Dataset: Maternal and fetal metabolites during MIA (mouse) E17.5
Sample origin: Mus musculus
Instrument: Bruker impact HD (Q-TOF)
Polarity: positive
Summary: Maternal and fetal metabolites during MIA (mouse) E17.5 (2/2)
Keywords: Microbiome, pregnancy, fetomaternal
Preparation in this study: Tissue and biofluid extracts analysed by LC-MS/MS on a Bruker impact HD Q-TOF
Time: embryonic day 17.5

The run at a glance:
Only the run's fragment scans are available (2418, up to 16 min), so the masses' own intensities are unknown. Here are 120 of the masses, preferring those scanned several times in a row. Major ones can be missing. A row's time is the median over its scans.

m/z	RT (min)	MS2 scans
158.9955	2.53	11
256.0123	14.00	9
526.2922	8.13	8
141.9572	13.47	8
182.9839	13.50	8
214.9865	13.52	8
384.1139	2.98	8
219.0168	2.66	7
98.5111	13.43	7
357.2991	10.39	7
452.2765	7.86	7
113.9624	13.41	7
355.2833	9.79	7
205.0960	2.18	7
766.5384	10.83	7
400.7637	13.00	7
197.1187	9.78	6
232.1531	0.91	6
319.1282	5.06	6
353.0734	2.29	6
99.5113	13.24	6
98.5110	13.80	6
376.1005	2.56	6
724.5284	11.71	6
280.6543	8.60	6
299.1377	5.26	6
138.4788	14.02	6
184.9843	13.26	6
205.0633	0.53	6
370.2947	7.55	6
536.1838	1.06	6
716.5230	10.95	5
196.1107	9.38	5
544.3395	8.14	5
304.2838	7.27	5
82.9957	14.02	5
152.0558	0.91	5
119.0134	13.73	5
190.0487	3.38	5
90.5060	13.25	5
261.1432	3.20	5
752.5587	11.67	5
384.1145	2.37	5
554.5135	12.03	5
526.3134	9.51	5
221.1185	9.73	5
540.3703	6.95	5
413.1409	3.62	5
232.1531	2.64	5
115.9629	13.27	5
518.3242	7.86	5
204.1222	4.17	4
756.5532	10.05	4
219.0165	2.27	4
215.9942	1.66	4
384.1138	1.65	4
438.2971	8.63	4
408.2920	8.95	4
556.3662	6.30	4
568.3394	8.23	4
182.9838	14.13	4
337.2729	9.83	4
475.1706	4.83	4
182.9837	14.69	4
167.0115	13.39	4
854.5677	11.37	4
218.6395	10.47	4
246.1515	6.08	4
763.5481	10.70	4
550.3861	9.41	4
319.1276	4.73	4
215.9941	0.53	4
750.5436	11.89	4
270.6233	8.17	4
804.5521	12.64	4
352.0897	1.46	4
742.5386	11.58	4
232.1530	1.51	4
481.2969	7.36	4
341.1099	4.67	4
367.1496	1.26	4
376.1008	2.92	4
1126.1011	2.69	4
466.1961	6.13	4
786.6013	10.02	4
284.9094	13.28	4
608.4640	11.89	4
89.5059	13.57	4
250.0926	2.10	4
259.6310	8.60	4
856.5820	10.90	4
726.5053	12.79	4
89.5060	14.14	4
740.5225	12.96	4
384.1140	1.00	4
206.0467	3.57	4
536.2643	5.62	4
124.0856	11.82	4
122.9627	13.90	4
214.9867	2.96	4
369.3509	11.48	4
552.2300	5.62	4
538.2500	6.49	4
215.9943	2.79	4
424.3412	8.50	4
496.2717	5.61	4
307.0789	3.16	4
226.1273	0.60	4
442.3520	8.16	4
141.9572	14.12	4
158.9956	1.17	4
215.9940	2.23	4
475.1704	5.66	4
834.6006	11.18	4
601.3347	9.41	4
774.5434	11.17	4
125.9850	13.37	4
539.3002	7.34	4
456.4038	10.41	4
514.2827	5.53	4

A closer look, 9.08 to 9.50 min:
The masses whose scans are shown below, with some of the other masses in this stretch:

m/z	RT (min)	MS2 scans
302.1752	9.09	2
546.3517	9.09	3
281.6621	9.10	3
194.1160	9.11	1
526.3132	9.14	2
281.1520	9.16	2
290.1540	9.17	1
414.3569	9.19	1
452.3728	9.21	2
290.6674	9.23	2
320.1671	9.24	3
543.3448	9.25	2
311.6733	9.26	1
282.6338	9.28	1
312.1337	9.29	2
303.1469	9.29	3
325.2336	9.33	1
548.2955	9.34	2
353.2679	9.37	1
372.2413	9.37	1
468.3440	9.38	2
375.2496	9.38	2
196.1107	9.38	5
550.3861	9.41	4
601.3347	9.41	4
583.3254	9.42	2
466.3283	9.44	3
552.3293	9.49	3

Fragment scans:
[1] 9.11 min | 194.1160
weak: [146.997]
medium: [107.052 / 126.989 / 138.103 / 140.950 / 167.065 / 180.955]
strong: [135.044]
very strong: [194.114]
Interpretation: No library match. Formula candidates: C11H16NO2+ 0.20.

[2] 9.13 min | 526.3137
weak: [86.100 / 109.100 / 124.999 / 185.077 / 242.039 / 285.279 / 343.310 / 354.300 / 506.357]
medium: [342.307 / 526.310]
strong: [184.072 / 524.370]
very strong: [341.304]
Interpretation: [M+H]+ of LPS 18:0, C24H48NO9P.
Peak assignments: 526.310 precursor; 341.304 C21H41O3+ (C3H8NO6P lost); 184.072 C5H15NO4P+

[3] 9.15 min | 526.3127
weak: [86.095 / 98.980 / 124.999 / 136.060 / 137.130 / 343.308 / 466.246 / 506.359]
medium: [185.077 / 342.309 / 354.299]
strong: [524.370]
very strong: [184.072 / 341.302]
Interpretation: [M+H]+ of LPS 18:0, C24H48NO9P.
Peak assignments: 354.299 C21H40NO3+ (C3H9O6P lost); 341.302 C21H41O3+ (C3H8NO6P lost); 184.072 C5H15NO4P+; 124.999 C2H6O4P+

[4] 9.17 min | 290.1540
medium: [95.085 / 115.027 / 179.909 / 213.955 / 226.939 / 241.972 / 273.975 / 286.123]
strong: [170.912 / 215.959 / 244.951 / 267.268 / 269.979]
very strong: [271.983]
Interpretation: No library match. Formula: undetermined. Low-mass fragments fit 95.085 C7H11+.

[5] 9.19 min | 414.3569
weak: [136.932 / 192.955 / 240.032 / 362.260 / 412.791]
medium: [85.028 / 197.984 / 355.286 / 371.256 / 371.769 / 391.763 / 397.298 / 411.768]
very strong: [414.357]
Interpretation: Ion formula probably C24H48NO4+.

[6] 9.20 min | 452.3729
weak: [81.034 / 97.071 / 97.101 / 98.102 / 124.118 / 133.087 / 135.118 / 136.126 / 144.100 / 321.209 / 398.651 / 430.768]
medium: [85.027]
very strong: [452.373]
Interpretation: The ion is C27H50NO4+. A better scan would help confirm this.
Peak assignments: 452.373 precursor; 97.101 C7H13+; 85.027 C4H5O2+

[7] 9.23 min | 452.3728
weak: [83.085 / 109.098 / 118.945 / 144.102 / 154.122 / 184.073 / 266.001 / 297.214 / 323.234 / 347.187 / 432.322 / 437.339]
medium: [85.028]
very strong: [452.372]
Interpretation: Ion formula probably C27H50NO4+. Likely class: Fatty Acyls.
Peak assignments: 452.372 precursor; 154.122 C9H16NO+; 144.102 C7H14NO2+; 85.028 C4H5O2+; 83.085 C6H11+

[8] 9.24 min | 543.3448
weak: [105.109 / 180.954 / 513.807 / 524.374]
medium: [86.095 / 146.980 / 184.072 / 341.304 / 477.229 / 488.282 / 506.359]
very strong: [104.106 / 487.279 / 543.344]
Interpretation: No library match. Formula: undetermined. Neutral losses: C4H8 to 487.279. Low-mass fragments fit 104.106 C5H14NO+, 86.095 C5H12N+. Possible markers: 104.106 (choline).

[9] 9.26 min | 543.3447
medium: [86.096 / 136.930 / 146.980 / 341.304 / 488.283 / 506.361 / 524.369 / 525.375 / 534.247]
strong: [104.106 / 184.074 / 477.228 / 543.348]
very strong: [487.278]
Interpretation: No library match. Formula: undetermined. Neutral losses: C4H8 to 487.278. Low-mass fragments fit 104.106 C5H14NO+, 86.096 C5H12N+. Possible markers: 104.106 (choline).

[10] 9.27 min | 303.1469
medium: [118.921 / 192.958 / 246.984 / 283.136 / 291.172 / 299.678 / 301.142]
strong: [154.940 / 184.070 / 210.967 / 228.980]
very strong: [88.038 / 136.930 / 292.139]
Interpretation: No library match. Formula: undetermined. Low-mass fragments fit 88.038 C3H6NO2+.

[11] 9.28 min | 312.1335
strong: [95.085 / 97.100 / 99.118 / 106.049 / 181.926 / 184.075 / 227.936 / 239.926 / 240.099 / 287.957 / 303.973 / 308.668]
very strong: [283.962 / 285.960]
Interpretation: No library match. Formula: undetermined. Low-mass fragments fit 106.049 C3H8NO3+, 97.100 C7H13+, 95.085 C7H11+.

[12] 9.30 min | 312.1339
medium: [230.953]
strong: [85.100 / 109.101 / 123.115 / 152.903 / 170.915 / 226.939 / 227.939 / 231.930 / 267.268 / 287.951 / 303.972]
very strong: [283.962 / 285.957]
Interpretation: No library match. Formula: undetermined. Low-mass fragments fit 123.115 C9H15+, 109.101 C8H13+, 85.100 C6H13+.

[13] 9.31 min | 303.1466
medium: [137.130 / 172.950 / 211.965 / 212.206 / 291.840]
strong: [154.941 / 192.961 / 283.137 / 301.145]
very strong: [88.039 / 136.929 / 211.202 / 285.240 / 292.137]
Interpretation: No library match. Formula: undetermined. Low-mass fragments fit 88.039 C3H6NO2+.

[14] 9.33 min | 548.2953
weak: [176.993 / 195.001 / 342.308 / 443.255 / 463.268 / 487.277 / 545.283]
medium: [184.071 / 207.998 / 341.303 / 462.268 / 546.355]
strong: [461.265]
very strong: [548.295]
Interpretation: Probably LPS 18:0, C24H48NO9P, as [M+Na]+.
Peak assignments: 548.295 precursor; 487.277 C23H45NaO7P+ (CH3NO2 lost); 461.265 C23H42O7P+; 443.255 C23H40O6P+; 341.303 C21H41O3+; 207.998 C3H8NNaO6P+; 195.001 C3H9NaO6P+

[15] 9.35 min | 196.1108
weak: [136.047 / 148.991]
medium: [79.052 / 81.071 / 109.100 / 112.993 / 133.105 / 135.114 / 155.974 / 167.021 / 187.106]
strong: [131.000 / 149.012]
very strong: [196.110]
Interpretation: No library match. Formula: undetermined.

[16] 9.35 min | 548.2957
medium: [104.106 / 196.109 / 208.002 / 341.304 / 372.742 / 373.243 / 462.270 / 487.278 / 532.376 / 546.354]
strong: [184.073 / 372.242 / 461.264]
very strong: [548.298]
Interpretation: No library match. Formula candidates: C26H47NO9P+ 0.23. Low-mass fragments fit 104.106 C5H14NO+. Possible markers: 104.106 (choline).

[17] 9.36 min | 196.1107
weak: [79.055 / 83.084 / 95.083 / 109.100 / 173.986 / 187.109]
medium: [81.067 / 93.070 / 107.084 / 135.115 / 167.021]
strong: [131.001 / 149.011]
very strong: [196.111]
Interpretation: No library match. Formula: undetermined. Low-mass fragments fit 93.070 C7H9+, 79.055 C6H7+.

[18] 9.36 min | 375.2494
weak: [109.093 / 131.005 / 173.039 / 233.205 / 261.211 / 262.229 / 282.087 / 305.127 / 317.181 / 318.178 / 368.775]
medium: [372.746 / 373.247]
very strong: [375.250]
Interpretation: The ion is C21H36NaO4+. Another ion of the same compound would help confirm this.

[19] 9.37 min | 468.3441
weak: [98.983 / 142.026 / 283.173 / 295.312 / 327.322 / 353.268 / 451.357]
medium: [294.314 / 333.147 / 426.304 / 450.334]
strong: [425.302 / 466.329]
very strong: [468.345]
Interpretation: The ion is C23H51NO6P+.

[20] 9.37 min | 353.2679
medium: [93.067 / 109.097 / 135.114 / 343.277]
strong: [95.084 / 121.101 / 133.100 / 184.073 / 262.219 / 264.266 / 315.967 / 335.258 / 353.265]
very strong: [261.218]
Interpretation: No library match. Formula: undetermined. Low-mass fragments fit 133.100 C10H13+, 121.101 C9H13+.

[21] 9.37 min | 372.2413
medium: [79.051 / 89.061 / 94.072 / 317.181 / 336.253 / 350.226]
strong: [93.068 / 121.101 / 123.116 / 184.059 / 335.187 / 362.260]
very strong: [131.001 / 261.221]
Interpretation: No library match. Formula: undetermined. Low-mass fragments fit 123.116 C9H15+, 121.101 C9H13+.

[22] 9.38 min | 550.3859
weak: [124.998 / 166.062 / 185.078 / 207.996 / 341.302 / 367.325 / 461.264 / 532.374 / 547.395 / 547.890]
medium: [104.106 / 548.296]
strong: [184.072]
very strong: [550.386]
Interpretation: Fragments are those of a lysophosphatidylcholine. Mass fits LPC 20:1, C28H56NO7P, as [M+H]+. The chain is known only by its carbons and double bonds.
Peak assignments: 550.386 precursor; 532.374 C28H55NO6P+ (H2O lost); 341.302 C21H41O3+; 184.072 C5H15NO4P+; 124.998 C2H6O4P+; 104.106 C5H14NO+

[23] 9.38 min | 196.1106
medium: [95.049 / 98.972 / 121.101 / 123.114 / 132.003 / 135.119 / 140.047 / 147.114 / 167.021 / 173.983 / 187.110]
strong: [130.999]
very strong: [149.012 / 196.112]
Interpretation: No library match. Formula: undetermined. Neutral losses: C4H8 to 140.047. Low-mass fragments fit 121.101 C9H13+.

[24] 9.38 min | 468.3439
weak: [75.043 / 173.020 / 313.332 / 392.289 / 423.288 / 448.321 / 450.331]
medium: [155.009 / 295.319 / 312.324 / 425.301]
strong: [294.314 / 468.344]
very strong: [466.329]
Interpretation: The ion is C23H51NO6P+.

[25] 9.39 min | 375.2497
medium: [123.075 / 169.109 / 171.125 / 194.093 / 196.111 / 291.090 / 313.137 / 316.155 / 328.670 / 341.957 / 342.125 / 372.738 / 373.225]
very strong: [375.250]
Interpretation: The ion is C21H36NaO4+. Another ion of the same compound would help confirm this.

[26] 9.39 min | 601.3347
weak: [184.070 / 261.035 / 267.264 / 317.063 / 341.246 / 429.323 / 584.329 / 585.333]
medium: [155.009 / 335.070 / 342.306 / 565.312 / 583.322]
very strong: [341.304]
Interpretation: [M+H]+ of LPI 18:0, C27H53O12P.
Peak assignments: 583.322 C27H52O11P+ (H2O lost); 565.312 C27H50O10P+ (2 H2O lost); 341.304 C21H41O3+; 335.070 C9H20O11P+; 155.009 C3H8O5P+

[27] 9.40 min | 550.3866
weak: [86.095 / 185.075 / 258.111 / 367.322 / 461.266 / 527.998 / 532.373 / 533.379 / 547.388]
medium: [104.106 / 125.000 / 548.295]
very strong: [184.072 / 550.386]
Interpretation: Fragments are those of a lysophosphatidylcholine. Mass fits LPC 20:1, C28H56NO7P, as [M+H]+.
Peak assignments: 550.386 precursor; 532.373 C28H55NO6P+ (H2O lost); 184.072 C5H15NO4P+; 125.000 C2H6O4P+; 104.106 C5H14NO+

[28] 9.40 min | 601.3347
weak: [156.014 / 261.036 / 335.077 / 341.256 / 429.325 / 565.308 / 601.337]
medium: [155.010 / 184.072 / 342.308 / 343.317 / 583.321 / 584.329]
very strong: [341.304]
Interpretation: [M+H]+ of LPI 18:0, C27H53O12P.
Peak assignments: 601.337 precursor; 583.321 C27H52O11P+ (H2O lost); 565.308 C27H50O10P+ (2 H2O lost); 343.317 C21H43O3+; 341.304 C21H41O3+

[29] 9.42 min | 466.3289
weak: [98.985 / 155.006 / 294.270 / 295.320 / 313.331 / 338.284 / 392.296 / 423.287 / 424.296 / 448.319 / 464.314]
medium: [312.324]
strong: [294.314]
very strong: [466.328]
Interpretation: C23H49NO6P+; most likely C23H48NO6P as [M+H]+. No structure assigned.
Ranked candidates for C23H48NO6P [M+H]+: CCCCCCCCC=CCCCCCCCCNCCOP(=O)(O)OCC(O)CO (in silico) (9%); none of these (91%)
Peak assignments: 466.328 precursor; 423.287 C21H44O6P+ (C2H5N lost); 312.324 C20H42NO+ (C3H7O5P lost); 294.314 C20H40N+ (C3H9O6P lost)

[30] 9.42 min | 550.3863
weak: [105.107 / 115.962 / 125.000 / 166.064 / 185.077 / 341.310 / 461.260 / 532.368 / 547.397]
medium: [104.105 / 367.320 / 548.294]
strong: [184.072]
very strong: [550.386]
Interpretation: lysophosphatidylcholine; LPC 20:1; C28H56NO7P; [M+H]+. The chain is known only by its carbons and double bonds.
Peak assignments: 550.386 precursor; 367.320 C23H43O3+ (C5H14NO4P lost); 184.072 C5H15NO4P+; 166.064 C12H8N+; 125.000 C2H6O4P+; 104.105 C5H14NO+

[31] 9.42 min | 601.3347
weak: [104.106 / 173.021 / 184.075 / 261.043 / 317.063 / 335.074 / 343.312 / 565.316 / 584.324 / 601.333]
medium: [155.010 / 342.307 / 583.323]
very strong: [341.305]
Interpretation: [M+H]+ of LPI 18:0, C27H53O12P.
Peak assignments: 601.333 precursor; 583.323 C27H52O11P+ (H2O lost); 341.305 C21H41O3+; 155.010 C3H8O5P+

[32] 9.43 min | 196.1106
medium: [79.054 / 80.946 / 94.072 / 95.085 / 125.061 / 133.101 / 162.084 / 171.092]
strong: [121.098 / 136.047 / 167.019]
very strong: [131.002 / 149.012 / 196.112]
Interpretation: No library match. Formula: undetermined. Low-mass fragments fit 133.101 C10H13+, 95.085 C7H11+, 79.054 C6H7+.

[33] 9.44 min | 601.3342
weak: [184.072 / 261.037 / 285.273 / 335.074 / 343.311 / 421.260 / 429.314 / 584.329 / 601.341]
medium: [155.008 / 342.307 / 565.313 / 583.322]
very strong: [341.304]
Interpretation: Probably LPI 18:0, C27H53O12P, as [M+H]+.
Peak assignments: 583.322 C27H52O11P+ (H2O lost); 565.313 C27H50O10P+ (2 H2O lost); 341.304 C21H41O3+; 155.008 C3H8O5P+

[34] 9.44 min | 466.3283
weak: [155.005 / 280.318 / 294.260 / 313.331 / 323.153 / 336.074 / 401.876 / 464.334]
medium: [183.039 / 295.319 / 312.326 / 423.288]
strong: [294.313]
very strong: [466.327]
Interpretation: Tentatively the lipid LPE O-18:1 (C23H48NO6P, [M+H]+).
Peak assignments: 466.327 precursor; 312.326 C20H42NO+ (C3H7O5P lost); 294.313 C20H40N+ (C3H9O6P lost)

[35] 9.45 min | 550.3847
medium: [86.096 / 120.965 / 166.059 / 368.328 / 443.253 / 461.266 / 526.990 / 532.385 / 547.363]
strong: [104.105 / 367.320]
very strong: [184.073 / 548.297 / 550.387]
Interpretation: LPC 20:1, C28H56NO7P, [M+H]+; lysophosphatidylcholine by its class-specific fragments.
Peak assignments: 550.387 precursor; 368.328 C26H42N+; 367.320 C23H43O3+ (C5H14NO4P lost); 184.073 C5H15NO4P+; 104.105 C5H14NO+; 86.096 C5H12N+

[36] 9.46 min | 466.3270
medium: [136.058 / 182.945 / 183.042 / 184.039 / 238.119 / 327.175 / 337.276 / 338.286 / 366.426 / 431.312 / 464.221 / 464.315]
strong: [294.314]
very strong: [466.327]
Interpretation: Ion formula probably C23H49NO6P+. A better scan would help confirm this.

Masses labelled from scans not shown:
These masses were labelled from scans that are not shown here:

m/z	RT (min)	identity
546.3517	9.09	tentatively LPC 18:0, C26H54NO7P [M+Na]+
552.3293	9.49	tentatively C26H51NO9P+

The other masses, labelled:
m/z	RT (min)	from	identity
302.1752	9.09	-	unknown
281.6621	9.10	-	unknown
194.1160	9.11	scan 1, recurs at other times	unknown (perhaps background, or a peak's tail)
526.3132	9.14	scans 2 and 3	LPS 18:0, C24H48NO9P [M+H]+
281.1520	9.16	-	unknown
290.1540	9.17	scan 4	unknown
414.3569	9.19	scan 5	tentatively C24H48NO4+
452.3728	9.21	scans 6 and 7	probably C27H50NO4+
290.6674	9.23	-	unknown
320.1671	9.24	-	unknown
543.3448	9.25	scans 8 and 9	unknown
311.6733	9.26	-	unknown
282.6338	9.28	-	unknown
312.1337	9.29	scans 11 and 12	unknown
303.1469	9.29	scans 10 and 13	unknown
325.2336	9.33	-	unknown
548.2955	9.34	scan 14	likely LPS 18:0, C24H48NO9P [M+Na]+
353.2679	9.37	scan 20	unknown
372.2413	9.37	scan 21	unknown
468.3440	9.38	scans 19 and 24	probably C23H51NO6P+
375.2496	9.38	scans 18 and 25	probably C21H36NaO4+
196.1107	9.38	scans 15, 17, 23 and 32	unknown
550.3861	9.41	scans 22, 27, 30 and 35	LPC 20:1, C28H56NO7P [M+H]+
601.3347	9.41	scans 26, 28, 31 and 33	LPI 18:0, C27H53O12P [M+H]+
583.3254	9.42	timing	probably [M+H-H2O]+ of the molecule that gives 601.3347 (LPI 18:0)
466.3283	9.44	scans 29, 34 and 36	tentatively LPE O-18:1, C23H48NO6P [M+H]+

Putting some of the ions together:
- At 9.41 min, 2 masses probably come from one molecule, LPI 18:0 (C27H53O12P): 601.3347 [M+H]+ and 583.3254 [M+H-H2O]+.